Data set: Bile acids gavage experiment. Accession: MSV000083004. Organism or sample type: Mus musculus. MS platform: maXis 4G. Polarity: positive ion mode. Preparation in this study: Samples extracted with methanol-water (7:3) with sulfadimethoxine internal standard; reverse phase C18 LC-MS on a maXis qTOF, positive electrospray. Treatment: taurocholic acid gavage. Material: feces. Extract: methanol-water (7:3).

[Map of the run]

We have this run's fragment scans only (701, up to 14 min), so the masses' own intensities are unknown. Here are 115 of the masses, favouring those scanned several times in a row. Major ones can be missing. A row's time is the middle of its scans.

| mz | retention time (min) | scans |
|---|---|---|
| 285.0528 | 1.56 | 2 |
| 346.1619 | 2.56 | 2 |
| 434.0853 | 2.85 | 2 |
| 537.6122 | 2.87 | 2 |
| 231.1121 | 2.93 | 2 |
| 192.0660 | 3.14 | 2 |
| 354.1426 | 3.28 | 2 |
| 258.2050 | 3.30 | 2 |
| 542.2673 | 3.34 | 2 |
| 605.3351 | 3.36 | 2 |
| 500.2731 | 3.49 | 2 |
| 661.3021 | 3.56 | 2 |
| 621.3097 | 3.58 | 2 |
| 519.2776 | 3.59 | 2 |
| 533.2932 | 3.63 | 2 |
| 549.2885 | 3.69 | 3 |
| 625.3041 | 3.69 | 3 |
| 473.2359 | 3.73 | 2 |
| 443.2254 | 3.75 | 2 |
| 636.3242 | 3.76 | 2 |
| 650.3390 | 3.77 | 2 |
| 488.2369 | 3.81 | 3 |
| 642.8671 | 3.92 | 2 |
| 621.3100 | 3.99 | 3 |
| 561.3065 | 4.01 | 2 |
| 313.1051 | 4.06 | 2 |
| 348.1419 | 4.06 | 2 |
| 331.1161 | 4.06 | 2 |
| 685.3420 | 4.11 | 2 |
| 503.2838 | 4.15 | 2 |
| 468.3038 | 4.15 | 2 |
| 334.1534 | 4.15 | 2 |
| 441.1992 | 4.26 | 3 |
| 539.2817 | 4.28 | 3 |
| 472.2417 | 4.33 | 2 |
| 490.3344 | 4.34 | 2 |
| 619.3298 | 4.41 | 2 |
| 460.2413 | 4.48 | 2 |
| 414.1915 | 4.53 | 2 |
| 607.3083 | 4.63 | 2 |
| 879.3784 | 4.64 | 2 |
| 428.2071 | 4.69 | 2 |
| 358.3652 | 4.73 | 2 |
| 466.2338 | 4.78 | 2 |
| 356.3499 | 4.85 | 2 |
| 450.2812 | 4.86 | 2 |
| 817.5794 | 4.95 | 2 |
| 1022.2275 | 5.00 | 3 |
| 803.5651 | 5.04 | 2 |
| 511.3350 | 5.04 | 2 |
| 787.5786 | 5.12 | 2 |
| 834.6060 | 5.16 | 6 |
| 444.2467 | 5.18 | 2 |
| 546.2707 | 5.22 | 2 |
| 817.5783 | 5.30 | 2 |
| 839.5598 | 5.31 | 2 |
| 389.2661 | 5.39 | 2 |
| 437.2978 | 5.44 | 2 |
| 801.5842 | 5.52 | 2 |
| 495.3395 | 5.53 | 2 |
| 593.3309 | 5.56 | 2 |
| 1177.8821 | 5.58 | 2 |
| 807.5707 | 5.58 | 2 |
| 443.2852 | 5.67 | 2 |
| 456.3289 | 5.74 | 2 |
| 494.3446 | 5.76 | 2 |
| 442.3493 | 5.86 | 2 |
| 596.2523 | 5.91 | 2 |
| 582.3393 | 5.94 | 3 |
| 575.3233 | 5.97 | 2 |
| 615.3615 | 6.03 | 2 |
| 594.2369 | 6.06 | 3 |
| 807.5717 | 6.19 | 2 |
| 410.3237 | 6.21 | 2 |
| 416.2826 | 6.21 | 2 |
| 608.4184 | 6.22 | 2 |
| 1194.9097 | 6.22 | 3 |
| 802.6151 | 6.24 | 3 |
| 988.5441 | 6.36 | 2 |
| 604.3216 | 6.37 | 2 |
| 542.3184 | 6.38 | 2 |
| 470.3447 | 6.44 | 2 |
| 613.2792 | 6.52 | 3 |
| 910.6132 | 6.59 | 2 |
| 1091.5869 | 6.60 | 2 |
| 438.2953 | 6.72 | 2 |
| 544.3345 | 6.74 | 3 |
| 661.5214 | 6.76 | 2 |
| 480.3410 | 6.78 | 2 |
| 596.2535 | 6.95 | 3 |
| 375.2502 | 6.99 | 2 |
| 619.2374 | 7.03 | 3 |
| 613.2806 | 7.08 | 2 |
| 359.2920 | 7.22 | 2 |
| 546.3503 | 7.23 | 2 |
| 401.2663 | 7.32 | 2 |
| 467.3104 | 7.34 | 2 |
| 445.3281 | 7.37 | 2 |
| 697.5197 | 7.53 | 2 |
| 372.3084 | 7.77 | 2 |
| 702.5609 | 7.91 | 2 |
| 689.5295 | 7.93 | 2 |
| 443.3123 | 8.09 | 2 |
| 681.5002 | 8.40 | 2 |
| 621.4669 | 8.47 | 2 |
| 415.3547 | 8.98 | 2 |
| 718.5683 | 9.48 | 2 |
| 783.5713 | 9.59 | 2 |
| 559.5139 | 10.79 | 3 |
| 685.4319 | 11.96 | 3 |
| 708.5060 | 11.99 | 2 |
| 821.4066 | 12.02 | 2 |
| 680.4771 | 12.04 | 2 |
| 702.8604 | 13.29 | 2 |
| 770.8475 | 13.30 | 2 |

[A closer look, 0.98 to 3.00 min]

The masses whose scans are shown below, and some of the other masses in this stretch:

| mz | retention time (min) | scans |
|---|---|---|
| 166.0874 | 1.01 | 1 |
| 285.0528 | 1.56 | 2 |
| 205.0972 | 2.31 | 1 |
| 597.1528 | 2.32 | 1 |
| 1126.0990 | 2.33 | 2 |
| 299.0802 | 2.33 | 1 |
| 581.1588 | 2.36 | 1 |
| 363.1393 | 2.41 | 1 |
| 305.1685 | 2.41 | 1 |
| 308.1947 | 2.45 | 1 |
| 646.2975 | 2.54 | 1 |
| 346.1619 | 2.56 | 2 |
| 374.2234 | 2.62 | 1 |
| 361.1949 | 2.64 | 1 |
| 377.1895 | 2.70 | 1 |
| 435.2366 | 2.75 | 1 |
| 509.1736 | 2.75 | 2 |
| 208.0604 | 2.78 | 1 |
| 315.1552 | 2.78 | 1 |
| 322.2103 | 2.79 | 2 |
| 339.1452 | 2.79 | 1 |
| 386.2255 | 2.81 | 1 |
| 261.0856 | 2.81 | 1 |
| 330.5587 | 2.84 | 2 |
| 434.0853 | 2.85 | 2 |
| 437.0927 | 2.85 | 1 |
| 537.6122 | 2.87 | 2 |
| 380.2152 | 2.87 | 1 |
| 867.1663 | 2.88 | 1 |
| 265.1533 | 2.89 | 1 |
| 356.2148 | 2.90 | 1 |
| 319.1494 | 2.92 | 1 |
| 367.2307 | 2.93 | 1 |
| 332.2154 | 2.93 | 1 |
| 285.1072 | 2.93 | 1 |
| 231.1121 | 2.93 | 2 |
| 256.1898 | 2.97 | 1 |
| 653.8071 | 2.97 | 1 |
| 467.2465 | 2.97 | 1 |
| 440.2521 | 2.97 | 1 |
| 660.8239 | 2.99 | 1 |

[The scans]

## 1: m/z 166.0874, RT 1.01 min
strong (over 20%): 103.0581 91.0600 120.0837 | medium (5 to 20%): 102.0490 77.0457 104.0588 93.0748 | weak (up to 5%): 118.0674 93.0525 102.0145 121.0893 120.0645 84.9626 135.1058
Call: Tentative composition C9H12NO2+. Some main peaks are unassigned, so the spectrum may be mixed.

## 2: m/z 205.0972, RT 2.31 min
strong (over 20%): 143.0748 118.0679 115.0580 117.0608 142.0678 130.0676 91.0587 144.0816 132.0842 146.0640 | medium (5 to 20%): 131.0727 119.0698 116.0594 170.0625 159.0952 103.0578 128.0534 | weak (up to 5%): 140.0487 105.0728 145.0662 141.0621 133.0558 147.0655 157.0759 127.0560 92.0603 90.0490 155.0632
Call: Tentative composition C11H13N2O2+. A better scan would help confirm this. Some main peaks are unassigned, so the spectrum may be mixed.

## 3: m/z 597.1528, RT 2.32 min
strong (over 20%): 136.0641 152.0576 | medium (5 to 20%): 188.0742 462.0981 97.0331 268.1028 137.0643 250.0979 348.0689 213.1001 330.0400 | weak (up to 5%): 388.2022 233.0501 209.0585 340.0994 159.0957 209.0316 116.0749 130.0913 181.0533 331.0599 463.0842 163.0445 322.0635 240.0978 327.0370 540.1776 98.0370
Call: Tentative composition C20H26N10O10P+. (p = 0.58).
Structure candidates for C20H25N10O10P [M+H]+, most likely first:
  Nc1ncnc2c1ncn2C1OC(COP(=O)(O)OC2C(CO)OC(n3cnc4c(N)ncnc43)C2O)C(O)C1O: 0.22
  Nc1ncnc2c1ncn2C1OC(COP(=O)(O)OC2C(O)C(CO)OC2n2cnc3c(N)ncnc32)C(O)C1O: 0.08
  Nc1ncnc2c1ncn2C1OC(CO)C(OP(=O)(O)OC2C(CO)OC(n3cnc4c(N)ncnc43)C2O)C1O: 0.03
  something else: 0.67

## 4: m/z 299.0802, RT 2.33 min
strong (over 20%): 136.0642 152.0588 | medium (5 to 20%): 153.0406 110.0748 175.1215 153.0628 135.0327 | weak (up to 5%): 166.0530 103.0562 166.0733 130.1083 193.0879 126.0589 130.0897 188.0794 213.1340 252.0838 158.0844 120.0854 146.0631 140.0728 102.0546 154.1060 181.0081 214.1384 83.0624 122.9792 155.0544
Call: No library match. Formula candidates: C11H15N4O4S+, score 0.11.

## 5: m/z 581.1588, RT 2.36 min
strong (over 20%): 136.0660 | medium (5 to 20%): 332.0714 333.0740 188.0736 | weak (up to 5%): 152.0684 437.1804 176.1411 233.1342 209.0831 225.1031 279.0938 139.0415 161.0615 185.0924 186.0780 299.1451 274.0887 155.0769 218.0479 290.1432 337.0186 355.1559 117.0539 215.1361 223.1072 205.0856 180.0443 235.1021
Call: C20H26N10O9P+; most likely C20H25N10O9P as [M+H]+. No structure assigned. A better scan would help confirm this. (p = 0.71).
Structure candidates for C20H25N10O9P [M+H]+, most likely first:
  Nc1nc2c(ncn2C2CC(O)C(COP(=O)(O)OC3CC(n4cnc5c(N)ncnc54)OC3CO)O2)c(=O)[nH]1: 0.17
  Nc1nc2c(ncn2C2CC(OP(=O)(O)OCC3OC(n4cnc5c(N)ncnc54)CC3O)C(CO)O2)c(=O)[nH]1: 0.09
  Nc1nc2c(ncn2C2CC(O)C(COP(=O)(O)OCC3OC(n4cnc5c(N)ncnc54)CC3O)O2)c(=O)[nH]1: 0.04
  Nc1nc2c(ncn2C2OC(CO)CC2OP(=O)(O)OCC2OC(n3cnc4c(N)ncnc43)CC2O)c(=O)[nH]1: 0.03
  Nc1nc2c(ncn2C2OC(COP(=O)(O)OC3CC(n4cnc5c(N)ncnc54)OC3CO)CC2O)c(=O)[nH]1: 0.03
  something else: 0.64

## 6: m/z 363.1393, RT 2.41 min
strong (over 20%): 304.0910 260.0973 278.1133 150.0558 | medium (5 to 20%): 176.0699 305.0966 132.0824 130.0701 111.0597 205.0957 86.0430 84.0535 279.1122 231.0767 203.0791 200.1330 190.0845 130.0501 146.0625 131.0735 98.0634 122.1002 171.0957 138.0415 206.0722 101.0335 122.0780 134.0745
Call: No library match. No formula scored well. By mass alone: 130.0501 C5H8NO3+, 101.0335 C3H5N2O2+.

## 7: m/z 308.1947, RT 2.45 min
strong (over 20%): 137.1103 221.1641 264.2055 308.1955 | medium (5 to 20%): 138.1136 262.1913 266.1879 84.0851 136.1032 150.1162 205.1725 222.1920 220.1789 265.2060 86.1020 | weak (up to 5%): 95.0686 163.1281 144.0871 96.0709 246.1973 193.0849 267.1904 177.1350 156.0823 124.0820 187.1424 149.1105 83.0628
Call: Tentative composition C16H26N3O3+. A better scan would help confirm this.

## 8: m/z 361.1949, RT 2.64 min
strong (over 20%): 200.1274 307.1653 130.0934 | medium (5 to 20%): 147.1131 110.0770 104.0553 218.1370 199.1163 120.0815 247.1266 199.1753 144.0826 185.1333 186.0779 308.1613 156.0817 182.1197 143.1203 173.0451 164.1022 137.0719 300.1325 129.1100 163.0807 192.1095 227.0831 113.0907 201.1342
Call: Tentative composition C16H29N2O7+. A better scan would help confirm this. (p = 0.88).
Peak assignments:
  307.1653 = C16H23N2O4+ (3 H2O lost)
  200.1274 = C10H18NO3+
  186.0779 = C11H10N2O+•
  185.1333 = C14H17+
  173.0451 = C7H9O5+
  156.0817 = C11H10N+
  147.1131 = C6H15N2O2+
  137.0719 = C7H9N2O+
  120.0815 = C8H10N+

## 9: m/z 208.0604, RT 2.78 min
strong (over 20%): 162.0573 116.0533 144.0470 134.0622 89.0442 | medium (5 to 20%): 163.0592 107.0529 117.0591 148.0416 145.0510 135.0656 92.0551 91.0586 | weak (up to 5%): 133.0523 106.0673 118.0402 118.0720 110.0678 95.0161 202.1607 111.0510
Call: Ion formula C10H10NO4+; adduct and structure open. A better scan would help confirm this. Some main peaks are unassigned, so the spectrum may be mixed.

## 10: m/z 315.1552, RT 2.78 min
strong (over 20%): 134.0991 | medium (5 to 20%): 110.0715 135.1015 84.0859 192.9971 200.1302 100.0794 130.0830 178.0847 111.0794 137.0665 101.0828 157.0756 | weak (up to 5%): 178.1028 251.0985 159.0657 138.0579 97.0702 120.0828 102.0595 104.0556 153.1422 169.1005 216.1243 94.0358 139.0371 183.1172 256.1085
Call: Tentative composition C19H23O4+. The call may need more than this one scan. Some main peaks are unassigned, so the spectrum may be mixed.

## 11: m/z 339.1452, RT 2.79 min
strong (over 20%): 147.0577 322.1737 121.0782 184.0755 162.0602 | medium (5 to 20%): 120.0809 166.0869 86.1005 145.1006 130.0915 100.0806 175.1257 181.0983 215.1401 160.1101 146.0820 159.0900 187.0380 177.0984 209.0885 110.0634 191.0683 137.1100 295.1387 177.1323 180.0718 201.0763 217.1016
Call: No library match. No formula scored well. By mass alone: 146.0820 C6H12NO3+, 120.0809 C8H10N+. Possible markers: 120.0809 (phenylalanine immonium).

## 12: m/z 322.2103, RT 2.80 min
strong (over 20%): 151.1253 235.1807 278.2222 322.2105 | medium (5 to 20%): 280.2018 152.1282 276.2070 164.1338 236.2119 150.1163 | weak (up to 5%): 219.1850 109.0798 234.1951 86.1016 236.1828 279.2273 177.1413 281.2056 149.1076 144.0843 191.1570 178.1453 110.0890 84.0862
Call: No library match. No formula scored well. Losses from the precursor: C2H2O to 280.2018, CO2 to 278.2222, CH2O2 to 276.2070.

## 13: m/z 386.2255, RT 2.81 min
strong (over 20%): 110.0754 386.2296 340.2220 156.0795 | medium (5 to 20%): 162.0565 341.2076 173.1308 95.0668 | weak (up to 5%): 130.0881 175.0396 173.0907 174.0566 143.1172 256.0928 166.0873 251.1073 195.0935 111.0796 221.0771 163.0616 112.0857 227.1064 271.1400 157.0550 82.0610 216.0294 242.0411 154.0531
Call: Tentative composition C18H32N3O6+.

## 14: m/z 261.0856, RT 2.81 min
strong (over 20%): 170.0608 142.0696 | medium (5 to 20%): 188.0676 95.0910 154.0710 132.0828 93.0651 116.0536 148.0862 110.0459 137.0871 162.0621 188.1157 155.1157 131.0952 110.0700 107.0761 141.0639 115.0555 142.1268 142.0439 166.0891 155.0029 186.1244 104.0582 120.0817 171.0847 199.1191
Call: Tentative composition C13H13N2O4+. (p = 0.55).
Peak assignments:
  170.0608 = C11H8NO+ (C2H5NO3 lost)
  120.0817 = C8H10N+
  115.0555 = C9H7+
Structure candidates for C13H12N2O4 [M+H]+, most likely first:
  O=C(O)C1Cc2c([nH]c3ccccc23)C(C(=O)O)N1: 0.15
  something else: 0.85

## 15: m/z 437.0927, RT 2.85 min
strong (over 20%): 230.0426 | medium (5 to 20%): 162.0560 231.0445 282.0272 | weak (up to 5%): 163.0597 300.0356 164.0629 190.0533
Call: Tentative composition C20H18N2NaO8+. (p = 0.87).
Peak assignments:
  230.0426 = C10H9NNaO4+
  162.0560 = C9H8NO2+

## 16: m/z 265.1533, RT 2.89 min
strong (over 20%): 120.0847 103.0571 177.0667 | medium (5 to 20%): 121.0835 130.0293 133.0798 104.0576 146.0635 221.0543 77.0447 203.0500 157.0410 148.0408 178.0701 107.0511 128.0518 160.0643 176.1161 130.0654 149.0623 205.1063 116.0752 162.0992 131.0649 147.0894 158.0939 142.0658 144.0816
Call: C14H21N2O3+; most likely C14H20N2O3 as [M+H]+. No structure assigned. Some main peaks are unassigned, so the spectrum may be mixed.

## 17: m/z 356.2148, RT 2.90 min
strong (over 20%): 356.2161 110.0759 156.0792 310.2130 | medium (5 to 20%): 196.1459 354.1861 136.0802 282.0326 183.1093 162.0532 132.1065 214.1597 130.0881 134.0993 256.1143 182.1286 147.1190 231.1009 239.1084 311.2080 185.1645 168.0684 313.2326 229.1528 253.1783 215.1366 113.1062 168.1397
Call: Tentative composition C17H30N3O5+. A better scan would help confirm this.

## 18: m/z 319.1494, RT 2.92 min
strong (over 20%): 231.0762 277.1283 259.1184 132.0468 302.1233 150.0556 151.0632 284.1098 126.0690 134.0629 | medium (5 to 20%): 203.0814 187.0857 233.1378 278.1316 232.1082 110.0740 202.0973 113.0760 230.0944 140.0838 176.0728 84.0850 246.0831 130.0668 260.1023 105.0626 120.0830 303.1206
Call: C14H19N6O3+; most likely C14H18N6O3 as [M+H]+. No structure assigned. A better scan would help confirm this. (p = 0.72).
Peak assignments:
  303.1206 = C13H15N6O3+ (CH4 lost)
  302.1233 = C14H16N5O3+ (NH3 lost)
  277.1283 = C13H17N4O3+ (CH2N2 lost)
  260.1023 = C13H14N3O3+ (CH5N3 lost)
  259.1184 = C13H15N4O2+ (CH4N2O lost)
  232.1082 = C12H14N3O2+ (C2H5N3O lost)
  231.0762 = C12H11N2O3+ (C2H8N4 lost)
  230.0944 = C12H12N3O2+ (C2H7N3O lost)
  203.0814 = C11H11N2O2+
  202.0973 = C11H12N3O+
  151.0632 = C8H9NO2+•
  150.0556 = C8H8NO2+

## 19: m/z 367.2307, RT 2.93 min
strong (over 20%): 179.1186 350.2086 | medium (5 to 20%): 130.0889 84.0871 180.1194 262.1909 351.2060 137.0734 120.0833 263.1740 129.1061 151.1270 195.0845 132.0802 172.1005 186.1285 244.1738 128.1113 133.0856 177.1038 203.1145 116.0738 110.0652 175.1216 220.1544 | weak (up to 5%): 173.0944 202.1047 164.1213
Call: C18H31N4O4+; most likely C18H30N4O4 as [M+H]+. No structure assigned. A better scan would help confirm this. (p = 0.72).
Peak assignments:
  351.2060 = C17H27N4O4+ (CH4 lost)
  350.2086 = C18H28N3O4+ (NH3 lost)
  263.1740 = C15H23N2O2+
  262.1909 = C15H24N3O+
  220.1544 = C10H22NO4+
  203.1145 = C7H15N4O3+
  186.1285 = C13H16N+
  179.1186 = C10H15N2O+
  177.1038 = C10H13N2O+
  132.0802 = C9H10N+

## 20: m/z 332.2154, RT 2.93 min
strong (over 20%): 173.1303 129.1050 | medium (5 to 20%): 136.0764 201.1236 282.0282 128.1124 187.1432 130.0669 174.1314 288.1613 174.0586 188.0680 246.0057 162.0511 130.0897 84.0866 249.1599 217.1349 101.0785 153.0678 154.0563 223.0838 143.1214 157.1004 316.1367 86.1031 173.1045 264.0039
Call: Ion formula C15H30N3O5+; adduct and structure open. A better scan would help confirm this. Some main peaks are unassigned, so the spectrum may be mixed.

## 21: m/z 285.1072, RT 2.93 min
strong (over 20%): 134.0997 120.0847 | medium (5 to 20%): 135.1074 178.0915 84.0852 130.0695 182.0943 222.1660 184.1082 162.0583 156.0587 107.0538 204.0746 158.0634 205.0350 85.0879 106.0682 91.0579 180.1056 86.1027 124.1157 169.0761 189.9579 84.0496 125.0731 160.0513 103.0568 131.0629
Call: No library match. Formula candidates: C13H21N2OS2+, score 0.08.

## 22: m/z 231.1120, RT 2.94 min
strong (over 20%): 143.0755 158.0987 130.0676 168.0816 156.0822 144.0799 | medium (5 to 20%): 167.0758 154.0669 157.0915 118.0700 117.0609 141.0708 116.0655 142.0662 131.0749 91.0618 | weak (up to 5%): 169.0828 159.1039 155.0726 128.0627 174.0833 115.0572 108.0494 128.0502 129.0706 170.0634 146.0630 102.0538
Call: Ion formula C13H15N2O2+; adduct and structure open. A better scan would help confirm this. Some main peaks are unassigned, so the spectrum may be mixed.

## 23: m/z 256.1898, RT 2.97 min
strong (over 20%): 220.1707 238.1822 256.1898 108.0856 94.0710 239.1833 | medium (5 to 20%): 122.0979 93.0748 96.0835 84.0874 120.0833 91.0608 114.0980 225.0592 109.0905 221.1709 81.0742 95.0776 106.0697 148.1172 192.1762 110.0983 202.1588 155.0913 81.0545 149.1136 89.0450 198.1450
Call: C14H26NO3+; most likely C14H25NO3 as [M+H]+. No structure assigned.

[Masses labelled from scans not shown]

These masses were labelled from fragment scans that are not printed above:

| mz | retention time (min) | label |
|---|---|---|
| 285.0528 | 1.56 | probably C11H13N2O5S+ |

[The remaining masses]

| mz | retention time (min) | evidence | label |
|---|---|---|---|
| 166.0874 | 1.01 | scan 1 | tentatively C9H12NO2+ (the spectrum may be mixed) |
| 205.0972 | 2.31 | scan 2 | tentatively C11H13N2O2+ (the spectrum may be mixed) |
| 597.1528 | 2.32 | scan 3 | tentatively C20H26N10O10P+ |
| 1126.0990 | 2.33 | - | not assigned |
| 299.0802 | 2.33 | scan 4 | not assigned |
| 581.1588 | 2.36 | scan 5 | probably C20H25N10O9P [M+H]+ |
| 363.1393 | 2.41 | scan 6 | not assigned |
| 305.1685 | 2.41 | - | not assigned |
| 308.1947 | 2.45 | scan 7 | tentatively C16H26N3O3+ |
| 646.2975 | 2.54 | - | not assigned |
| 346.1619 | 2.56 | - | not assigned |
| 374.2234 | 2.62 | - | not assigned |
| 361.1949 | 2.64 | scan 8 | tentatively C16H29N2O7+ |
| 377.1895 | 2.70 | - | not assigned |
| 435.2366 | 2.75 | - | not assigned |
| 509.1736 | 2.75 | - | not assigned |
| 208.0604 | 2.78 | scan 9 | probably C10H10NO4+ (the spectrum may be mixed) |
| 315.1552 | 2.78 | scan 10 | tentatively C19H23O4+ (the spectrum may be mixed) |
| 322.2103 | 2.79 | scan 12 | not assigned |
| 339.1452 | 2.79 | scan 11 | not assigned |
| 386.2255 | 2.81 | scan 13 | tentatively C18H32N3O6+ |
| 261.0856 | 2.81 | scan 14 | tentatively C13H13N2O4+ |
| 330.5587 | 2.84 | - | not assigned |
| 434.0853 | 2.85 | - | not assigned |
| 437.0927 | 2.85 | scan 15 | tentatively C20H18N2NaO8+ |
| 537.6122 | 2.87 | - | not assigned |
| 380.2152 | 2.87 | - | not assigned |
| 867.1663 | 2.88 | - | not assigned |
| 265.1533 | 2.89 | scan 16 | probably C14H20N2O3 [M+H]+ (the spectrum may be mixed) |
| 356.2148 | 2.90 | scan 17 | tentatively C17H30N3O5+ |
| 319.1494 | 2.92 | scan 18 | probably C14H18N6O3 [M+H]+ |
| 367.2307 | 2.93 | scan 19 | probably C18H30N4O4 [M+H]+ |
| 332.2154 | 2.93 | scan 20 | probably C15H30N3O5+ (the spectrum may be mixed) |
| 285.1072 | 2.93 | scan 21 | not assigned |
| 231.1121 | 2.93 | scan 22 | probably C13H15N2O2+ (the spectrum may be mixed) |
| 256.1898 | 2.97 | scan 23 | probably C14H25NO3 [M+H]+ |
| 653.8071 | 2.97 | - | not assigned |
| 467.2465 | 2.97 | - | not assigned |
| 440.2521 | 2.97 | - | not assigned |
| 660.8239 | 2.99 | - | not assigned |